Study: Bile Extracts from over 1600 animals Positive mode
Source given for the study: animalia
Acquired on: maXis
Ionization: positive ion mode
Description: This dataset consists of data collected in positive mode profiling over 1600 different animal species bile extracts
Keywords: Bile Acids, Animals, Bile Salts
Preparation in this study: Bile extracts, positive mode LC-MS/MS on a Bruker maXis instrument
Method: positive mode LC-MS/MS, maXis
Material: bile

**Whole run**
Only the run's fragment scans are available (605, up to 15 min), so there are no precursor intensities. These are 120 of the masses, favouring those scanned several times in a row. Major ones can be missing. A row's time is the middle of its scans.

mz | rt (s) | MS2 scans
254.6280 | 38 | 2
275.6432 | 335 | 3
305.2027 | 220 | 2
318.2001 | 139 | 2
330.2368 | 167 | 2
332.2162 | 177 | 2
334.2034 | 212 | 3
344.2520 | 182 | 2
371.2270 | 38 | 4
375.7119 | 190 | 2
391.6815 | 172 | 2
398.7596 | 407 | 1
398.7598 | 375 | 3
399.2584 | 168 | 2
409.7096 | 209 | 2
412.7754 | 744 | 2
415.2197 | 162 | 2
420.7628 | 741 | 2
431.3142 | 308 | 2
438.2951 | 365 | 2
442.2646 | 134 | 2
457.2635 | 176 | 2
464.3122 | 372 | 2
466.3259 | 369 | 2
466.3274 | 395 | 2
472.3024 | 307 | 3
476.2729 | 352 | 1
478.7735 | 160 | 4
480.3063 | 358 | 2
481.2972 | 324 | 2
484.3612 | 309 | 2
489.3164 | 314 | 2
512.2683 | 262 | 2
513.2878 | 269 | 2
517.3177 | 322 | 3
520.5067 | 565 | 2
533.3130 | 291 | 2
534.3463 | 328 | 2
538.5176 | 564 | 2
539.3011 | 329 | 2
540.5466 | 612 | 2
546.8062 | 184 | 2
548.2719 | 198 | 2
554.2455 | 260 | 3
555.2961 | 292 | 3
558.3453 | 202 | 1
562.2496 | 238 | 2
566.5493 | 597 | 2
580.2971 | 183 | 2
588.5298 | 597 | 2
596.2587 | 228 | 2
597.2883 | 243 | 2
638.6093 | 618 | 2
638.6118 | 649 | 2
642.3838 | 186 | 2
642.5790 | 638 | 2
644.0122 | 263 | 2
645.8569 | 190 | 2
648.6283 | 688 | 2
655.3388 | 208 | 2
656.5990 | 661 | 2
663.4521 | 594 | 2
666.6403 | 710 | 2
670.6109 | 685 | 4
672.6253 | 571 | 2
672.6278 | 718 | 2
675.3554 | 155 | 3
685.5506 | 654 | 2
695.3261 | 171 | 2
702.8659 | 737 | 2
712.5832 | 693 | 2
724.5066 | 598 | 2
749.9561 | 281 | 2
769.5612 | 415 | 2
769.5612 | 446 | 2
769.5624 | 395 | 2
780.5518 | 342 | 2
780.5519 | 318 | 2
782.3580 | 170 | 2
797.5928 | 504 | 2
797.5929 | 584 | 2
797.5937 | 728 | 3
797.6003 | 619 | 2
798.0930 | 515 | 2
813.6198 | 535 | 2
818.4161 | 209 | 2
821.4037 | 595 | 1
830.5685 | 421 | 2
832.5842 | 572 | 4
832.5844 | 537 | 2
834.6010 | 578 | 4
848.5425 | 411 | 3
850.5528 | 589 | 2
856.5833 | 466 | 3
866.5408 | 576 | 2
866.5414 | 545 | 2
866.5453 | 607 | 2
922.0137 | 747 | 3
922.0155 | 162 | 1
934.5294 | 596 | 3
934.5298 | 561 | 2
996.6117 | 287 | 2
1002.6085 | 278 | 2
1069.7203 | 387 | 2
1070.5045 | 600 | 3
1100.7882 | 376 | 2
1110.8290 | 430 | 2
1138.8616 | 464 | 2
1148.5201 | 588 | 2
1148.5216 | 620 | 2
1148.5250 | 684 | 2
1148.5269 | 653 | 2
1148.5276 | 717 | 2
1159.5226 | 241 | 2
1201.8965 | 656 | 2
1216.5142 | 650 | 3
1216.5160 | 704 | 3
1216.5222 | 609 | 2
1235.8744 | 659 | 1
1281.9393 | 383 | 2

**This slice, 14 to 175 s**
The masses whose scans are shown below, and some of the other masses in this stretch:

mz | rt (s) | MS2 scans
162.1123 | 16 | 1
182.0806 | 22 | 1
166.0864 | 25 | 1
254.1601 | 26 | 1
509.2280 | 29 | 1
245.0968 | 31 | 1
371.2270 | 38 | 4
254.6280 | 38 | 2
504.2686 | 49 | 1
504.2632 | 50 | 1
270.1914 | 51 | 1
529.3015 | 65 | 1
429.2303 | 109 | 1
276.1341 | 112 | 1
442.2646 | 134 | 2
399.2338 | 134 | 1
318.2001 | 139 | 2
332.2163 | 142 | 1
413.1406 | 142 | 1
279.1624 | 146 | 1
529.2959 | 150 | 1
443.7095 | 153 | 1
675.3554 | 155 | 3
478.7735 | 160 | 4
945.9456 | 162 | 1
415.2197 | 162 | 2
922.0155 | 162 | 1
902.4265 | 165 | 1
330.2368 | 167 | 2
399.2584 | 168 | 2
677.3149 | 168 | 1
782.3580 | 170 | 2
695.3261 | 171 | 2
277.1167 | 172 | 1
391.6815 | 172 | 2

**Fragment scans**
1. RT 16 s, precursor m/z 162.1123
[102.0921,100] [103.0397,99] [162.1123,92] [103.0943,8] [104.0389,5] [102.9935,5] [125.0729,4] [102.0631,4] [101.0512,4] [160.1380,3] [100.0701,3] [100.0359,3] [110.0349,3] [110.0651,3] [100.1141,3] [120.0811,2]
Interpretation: Losses from the precursor: C3H9N to 103.0397, C2H4O2 to 102.0921. Ion C7H16NO3+, likely [M]+ of C7H16NO3; structure open. This scan alone may not settle the call. Confidence 0.74.
Possible structures for C7H16NO3 [M]+ (probability):
- 0.12 CC(=O)OC(O)C[N+](C)(C)C (in silico)
- 0.10 Carnitine, C[N+](C)(C)CC(O)CC(=O)O
- 0.06 (2-hydroxy-3-methoxy-3-oxopropyl)-trimethylazanium, COC(=O)C(O)C[N+](C)(C)C
- 0.72 not listed

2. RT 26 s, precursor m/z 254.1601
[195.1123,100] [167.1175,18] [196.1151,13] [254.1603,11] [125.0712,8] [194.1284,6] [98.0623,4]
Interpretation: Fragment formulas: 195.1123 C10H15N2O2+, 194.1284 C10H16N3O+, 167.1175 C9H15N2O+, 125.0712 C6H9N2O+. [M+H]+ of C11H19N5O2; a weak lead is Verpacamide A, NC(N)=NCCCC1NC(=O)C2CCCN2C1=O or something close to it. Confidence 0.58. Class: Carboxylic acids and derivatives.

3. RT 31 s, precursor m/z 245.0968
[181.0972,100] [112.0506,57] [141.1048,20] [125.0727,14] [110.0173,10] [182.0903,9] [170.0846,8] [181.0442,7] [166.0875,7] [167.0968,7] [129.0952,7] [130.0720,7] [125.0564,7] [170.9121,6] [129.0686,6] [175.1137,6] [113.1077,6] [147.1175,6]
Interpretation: Fragments with one fitting formula: 113.1077 C6H13N2+. Formula: undetermined. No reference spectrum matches.

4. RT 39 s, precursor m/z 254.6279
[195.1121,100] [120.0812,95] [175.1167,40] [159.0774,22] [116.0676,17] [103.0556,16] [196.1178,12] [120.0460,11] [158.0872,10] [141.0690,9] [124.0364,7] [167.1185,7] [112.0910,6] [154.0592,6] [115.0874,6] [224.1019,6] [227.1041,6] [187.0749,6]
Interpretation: Formula: undetermined. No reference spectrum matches.

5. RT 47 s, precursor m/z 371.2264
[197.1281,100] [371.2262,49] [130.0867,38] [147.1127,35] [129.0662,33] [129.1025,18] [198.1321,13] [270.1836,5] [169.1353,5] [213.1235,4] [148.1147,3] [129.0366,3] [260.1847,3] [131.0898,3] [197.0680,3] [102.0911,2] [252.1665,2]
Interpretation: Ion C17H31N4O5+, likely [M+H]+ of C17H30N4O5; structure open. Confidence 0.93.
Possible structures for C17H30N4O5 [M+H]+ (probability):
- 0.24 Pyroglutamylisoleucyllysine, CCC(C)C(NC(=O)C1CCC(=O)N1)C(=O)NC(CCCCN)C(=O)O
- 0.18 PyroGlu-Leu-Lys, CC(C)CC(NC(=O)C1CCC(=O)N1)C(=O)NC(CCCCN)C(=O)O
- 0.58 not listed

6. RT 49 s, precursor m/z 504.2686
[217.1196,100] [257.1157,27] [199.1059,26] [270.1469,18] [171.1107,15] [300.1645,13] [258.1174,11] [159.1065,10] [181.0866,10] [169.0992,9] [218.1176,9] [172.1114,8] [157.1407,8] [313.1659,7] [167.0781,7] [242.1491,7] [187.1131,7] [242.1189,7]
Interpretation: Fragments with one fitting formula: 172.1114 C12H14N+. Formula: undetermined. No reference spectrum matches.

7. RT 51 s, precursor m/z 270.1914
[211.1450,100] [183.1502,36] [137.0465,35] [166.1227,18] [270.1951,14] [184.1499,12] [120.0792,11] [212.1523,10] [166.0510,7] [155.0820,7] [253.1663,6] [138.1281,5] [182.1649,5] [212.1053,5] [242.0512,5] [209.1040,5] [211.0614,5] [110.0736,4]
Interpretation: Peaks explained: 253.1663 C12H21N4O2+, 211.1450 C11H19N2O2+, 166.1227 C10H16NO+, 155.0820 C7H11N2O2+. [M+H]+ of C12H23N5O2; a weak lead is cyclo(L-Leu-Arg), CC(C)CC1NC(=O)C(CCCNC(=N)N)NC1=O or something close to it. Confidence 0.50. Class: Carboxylic acids and derivatives.
Possible structures for C12H23N5O2 [M+H]+ (probability):
- 0.40 cyclo(L-Leu-Arg), CC(C)CC1NC(=O)C(CCCNC(=N)N)NC1=O
- 0.05 CCC(C)C1NC(=O)C(CCCNC(=N)N)NC1=O (in silico)
- 0.55 not listed

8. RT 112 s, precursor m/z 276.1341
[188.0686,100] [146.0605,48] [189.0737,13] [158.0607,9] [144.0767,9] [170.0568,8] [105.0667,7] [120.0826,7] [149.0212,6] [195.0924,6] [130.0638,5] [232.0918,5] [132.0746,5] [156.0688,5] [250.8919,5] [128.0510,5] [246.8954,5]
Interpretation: Assigned product ions: 158.0607 C10H8NO+, 146.0605 C9H8NO+. Composition C14H18N3O3+; not identified further. Much of the strong signal is not assigned to this ion.

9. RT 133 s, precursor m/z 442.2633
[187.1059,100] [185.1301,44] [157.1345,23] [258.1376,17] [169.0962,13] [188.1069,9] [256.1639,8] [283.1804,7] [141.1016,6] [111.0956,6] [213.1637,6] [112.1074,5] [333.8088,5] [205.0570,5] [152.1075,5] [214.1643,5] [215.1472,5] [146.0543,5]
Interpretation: Ion C20H36N5O6+, likely [M+H]+ of C20H35N5O6; structure open. Confidence 0.80. Class: Polypeptides.
Possible structures for C20H35N5O6 [M+H]+ (probability):
- 0.09 CC(C)CC(NC(=O)C(C)N)C(=O)NC(C)C(=O)N1CCCC1C(=O)NC(C)C(=O)O (in silico)
- 0.03 CCC(C)C(NC(=O)C(C)N)C(=O)NC(C)C(=O)N1CCCC1C(=O)NC(C)C(=O)O (in silico)
- 0.88 not listed

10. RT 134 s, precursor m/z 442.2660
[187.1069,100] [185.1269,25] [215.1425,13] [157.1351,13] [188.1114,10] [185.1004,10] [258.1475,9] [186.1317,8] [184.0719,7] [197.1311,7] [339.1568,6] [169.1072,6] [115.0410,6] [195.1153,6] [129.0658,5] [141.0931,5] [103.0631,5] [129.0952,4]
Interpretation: Ion C20H36N5O6+, likely [M+H]+ of C20H35N5O6; structure open. Confidence 0.79. Class: Polypeptides. This scan alone may not settle the call.

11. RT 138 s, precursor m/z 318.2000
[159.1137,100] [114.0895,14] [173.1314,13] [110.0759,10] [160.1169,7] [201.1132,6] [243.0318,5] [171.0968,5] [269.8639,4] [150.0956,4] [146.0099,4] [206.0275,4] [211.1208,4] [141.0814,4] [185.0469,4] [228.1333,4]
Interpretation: Tentative composition C14H28N3O5+. This scan alone may not settle the call.

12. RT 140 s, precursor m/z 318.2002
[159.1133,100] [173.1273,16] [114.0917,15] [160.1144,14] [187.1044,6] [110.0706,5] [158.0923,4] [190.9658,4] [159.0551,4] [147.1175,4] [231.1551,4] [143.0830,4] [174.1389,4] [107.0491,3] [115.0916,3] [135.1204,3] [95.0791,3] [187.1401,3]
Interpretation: Ion C14H28N3O5+, likely [M+H]+ of C14H27N3O5; structure open. Confidence 0.94. Class: Carboxylic acids and derivatives.
Possible structures for C14H27N3O5 [M+H]+ (probability):
- 0.25 Ser-Val-Leu, CC(C)CC(NC(=O)C(NC(=O)C(N)CO)C(C)C)C(=O)O
- 0.12 Ser-Val-Ile, CCC(C)C(NC(=O)C(NC(=O)C(N)CO)C(C)C)C(=O)O
- 0.63 not listed

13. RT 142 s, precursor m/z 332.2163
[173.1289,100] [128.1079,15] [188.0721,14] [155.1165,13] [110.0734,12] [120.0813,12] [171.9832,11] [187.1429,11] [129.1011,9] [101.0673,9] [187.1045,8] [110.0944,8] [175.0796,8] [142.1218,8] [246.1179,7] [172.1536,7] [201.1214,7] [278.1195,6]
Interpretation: Assigned product ions: 173.1289 C8H17N2O2+, 155.1165 C8H15N2O+, 128.1079 C7H14NO+. Tentative composition C15H30N3O5+. Confidence 0.54.
Possible structures for C15H29N3O5 [M+H]+ (probability):
- 0.15 Thr-Val-Leu, CC(C)CC(NC(=O)C(NC(=O)C(N)C(C)O)C(C)C)C(=O)O
- 0.07 Ser-Ile-Ile, CCC(C)C(NC(=O)C(NC(=O)C(N)CO)C(C)CC)C(=O)O
- 0.07 Thr-Val-Ile, CCC(C)C(NC(=O)C(NC(=O)C(N)C(C)O)C(C)C)C(=O)O
- 0.03 Ser-Ile-Leu, CCC(C)C(NC(=O)C(N)CO)C(=O)NC(CC(C)C)C(=O)O
- 0.68 not listed

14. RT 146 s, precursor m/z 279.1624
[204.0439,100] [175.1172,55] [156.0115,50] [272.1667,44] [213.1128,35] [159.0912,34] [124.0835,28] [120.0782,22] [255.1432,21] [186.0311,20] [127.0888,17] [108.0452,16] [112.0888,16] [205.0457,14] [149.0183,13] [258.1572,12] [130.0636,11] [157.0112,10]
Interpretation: Fragments with one fitting formula: 159.0912 C10H11N2+. Formula: undetermined. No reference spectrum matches.

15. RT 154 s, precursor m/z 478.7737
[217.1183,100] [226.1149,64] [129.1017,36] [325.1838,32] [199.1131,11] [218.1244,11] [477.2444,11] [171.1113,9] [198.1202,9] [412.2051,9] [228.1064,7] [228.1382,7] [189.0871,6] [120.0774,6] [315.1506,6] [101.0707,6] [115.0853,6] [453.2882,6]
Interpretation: Fragments with one fitting formula: 115.0853 C5H11N2O+, 101.0707 C4H9N2O+. Formula: undetermined. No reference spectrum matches.

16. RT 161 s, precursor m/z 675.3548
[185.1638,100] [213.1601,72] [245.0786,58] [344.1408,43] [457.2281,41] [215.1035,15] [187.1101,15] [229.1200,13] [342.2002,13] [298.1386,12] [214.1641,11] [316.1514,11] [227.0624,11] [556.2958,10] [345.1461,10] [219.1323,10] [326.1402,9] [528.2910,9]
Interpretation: Peaks explained: 213.1601 C11H21N2O2+, 185.1638 C10H21N2O+. Tentative composition C29H51N6O12+. Confidence 0.56.
Possible structures for C29H50N6O12 [M+H]+ (probability):
- 0.09 CC(C)CC(NC(=O)C(N)CC(=O)O)C(=O)NC(CCC(=O)O)C(=O)NC(C(=O)NC(C(=O)NC(C(=O)O)C(C)O)C(C)C)C(C)C
- 0.05 CCC(C)C(NC(=O)C(N)CO)C(=O)NC(C(=O)NC(C(=O)NC(CCC(=O)O)C(=O)NC(CC(=O)O)C(=O)O)C(C)C)C(C)CC (in silico)
- 0.03 CCC(C)C(NC(=O)C(N)C(C)C)C(=O)NC(C(=O)NC(CCC(=O)O)C(=O)NC(CC(=O)O)C(=O)NC(C(=O)O)C(C)C)C(C)O (in silico)
- 0.83 not listed

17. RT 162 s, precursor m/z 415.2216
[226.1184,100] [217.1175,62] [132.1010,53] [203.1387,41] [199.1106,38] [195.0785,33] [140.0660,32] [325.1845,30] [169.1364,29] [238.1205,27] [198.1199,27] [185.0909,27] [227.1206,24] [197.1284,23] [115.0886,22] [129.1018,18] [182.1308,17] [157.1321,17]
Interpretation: Assigned product ions: 217.1175 C9H17N2O4+, 203.1387 C9H19N2O3+, 199.1106 C14H15O+, 132.1010 C6H14NO2+. Tentative composition C23H31N2O5+. Confidence 0.54.

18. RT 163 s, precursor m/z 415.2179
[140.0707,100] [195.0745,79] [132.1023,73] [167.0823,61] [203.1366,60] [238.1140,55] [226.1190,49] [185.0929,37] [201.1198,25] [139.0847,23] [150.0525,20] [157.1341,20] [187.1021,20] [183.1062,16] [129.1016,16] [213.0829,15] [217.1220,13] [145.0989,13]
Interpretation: Fragments with one fitting formula: 157.1341 C8H17N2O+, 132.1023 C6H14NO2+. Formula: undetermined. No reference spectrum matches.

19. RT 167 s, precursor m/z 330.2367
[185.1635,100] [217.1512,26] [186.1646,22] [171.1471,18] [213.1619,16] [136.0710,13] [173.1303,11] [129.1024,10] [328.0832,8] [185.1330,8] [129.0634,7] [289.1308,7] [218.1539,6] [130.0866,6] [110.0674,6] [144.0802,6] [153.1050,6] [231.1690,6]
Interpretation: Ion C16H32N3O4+, likely [M+H]+ of C16H31N3O4; structure open. Confidence 0.78.
Possible structures for C16H31N3O4 [M+H]+ (probability):
- 0.34 Leu-Val-Val, CC(C)CC(N)C(=O)NC(C(=O)NC(C(=O)O)C(C)C)C(C)C
- 0.09 Ile-Val-Val, CCC(C)C(N)C(=O)NC(C(=O)NC(C(=O)O)C(C)C)C(C)C
- 0.07 Val-Ile-Val, CCC(C)C(NC(=O)C(N)C(C)C)C(=O)NC(C(=O)O)C(C)C
- 0.06 Val-Leu-Val, CC(C)CC(NC(=O)C(N)C(C)C)C(=O)NC(C(=O)O)C(C)C
- 0.03 CCCC(NC(=O)C(N)C(C)CC)C(=O)NC(C(=O)O)C(C)C (in silico)
- 0.41 not listed

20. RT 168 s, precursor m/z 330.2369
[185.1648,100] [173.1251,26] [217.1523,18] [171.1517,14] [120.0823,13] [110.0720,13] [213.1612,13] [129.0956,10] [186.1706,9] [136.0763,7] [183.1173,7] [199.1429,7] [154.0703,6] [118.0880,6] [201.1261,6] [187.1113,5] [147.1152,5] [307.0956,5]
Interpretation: Ion C16H32N3O4+, likely [M+H]+ of C16H31N3O4; structure open. Confidence 0.82.
Possible structures for C16H31N3O4 [M+H]+ (probability):
- 0.34 Leu-Val-Val, CC(C)CC(N)C(=O)NC(C(=O)NC(C(=O)O)C(C)C)C(C)C
- 0.11 Ile-Val-Val, CCC(C)C(N)C(=O)NC(C(=O)NC(C(=O)O)C(C)C)C(C)C
- 0.09 Val-Ile-Val, CCC(C)C(NC(=O)C(N)C(C)C)C(=O)NC(C(=O)O)C(C)C
- 0.05 Val-Leu-Val, CC(C)CC(NC(=O)C(N)C(C)C)C(=O)NC(C(=O)O)C(C)C
- 0.41 not listed

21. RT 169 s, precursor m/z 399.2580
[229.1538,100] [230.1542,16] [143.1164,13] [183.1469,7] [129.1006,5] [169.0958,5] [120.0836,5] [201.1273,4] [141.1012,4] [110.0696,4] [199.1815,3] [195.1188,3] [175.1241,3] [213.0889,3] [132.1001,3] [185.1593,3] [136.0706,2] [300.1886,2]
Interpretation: Peaks explained: 229.1538 C11H21N2O3+, 201.1273 C14H17O+, 169.0958 C8H13N2O2+, 143.1164 C7H15N2O+. Ion C19H35N4O5+, likely [M+H]+ of C19H34N4O5; structure open. Confidence 0.94.
Possible structures for C19H34N4O5 [M+H]+ (probability):
- 0.18 CCC(C)C(NC(=O)C1CCCN1C(=O)C(NC(=O)C(C)N)C(C)C)C(=O)O
- 0.82 not listed

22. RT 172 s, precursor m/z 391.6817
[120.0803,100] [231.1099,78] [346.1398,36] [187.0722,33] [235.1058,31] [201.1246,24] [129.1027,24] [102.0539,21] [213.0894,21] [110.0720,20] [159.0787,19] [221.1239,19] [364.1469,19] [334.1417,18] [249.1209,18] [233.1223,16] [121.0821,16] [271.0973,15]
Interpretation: Fragments with one fitting formula: 129.1027 C6H13N2O+, 120.0803 C8H10N+, 102.0539 C4H8NO2+. Formula: undetermined. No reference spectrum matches.

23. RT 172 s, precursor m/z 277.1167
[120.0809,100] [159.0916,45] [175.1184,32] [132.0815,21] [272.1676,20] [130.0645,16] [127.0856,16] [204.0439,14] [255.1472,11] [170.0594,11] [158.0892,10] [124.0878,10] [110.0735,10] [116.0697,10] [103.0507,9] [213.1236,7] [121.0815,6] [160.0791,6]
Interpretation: Peaks explained: 159.0916 C10H11N2+, 120.0809 C8H10N+. Tentative composition C14H17N2O4+. Confidence 0.66. Class: Carboxylic acids and derivatives.

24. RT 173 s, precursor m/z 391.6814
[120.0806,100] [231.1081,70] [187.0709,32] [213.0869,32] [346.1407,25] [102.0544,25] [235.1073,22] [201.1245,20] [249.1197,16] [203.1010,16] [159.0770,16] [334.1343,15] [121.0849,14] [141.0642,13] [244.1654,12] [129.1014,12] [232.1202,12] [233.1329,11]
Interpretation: Fragments with one fitting formula: 120.0806 C8H10N+, 102.0544 C4H8NO2+. Formula: undetermined. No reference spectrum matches.

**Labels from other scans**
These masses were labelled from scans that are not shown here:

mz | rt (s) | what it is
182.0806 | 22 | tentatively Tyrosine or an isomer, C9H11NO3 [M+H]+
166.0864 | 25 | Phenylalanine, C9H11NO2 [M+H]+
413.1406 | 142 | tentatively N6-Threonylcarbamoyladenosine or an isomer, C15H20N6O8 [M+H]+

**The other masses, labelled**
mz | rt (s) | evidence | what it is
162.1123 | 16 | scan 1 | probably C7H16NO3 [M]+
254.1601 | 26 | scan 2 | tentatively Verpacamide A or an isomer, C11H19N5O2 [M+H]+
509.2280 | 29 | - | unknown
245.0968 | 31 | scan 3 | unknown
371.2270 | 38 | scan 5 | probably C17H30N4O5 [M+H]+
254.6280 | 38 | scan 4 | unknown
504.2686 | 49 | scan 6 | unknown
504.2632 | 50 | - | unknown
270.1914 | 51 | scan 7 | tentatively cyclo(L-Leu-Arg) or an isomer, C12H23N5O2 [M+H]+
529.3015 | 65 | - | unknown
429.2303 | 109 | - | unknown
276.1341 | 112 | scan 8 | probably C14H18N3O3+ (the spectrum may be mixed)
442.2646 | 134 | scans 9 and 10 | probably C20H35N5O6 [M+H]+
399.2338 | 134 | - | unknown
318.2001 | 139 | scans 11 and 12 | probably C14H27N3O5 [M+H]+
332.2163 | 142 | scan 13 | tentatively C15H30N3O5+
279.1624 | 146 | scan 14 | unknown
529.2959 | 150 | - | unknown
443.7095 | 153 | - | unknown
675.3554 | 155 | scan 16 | tentatively C29H51N6O12+
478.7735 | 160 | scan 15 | unknown
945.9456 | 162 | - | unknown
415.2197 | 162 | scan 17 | tentatively C23H31N2O5+
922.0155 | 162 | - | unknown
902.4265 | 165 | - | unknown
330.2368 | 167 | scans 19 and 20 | probably C16H31N3O4 [M+H]+
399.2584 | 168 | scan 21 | probably C19H34N4O5 [M+H]+
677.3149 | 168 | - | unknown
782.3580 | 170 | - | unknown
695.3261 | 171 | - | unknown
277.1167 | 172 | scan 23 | tentatively C14H17N2O4+
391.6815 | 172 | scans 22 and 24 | unknown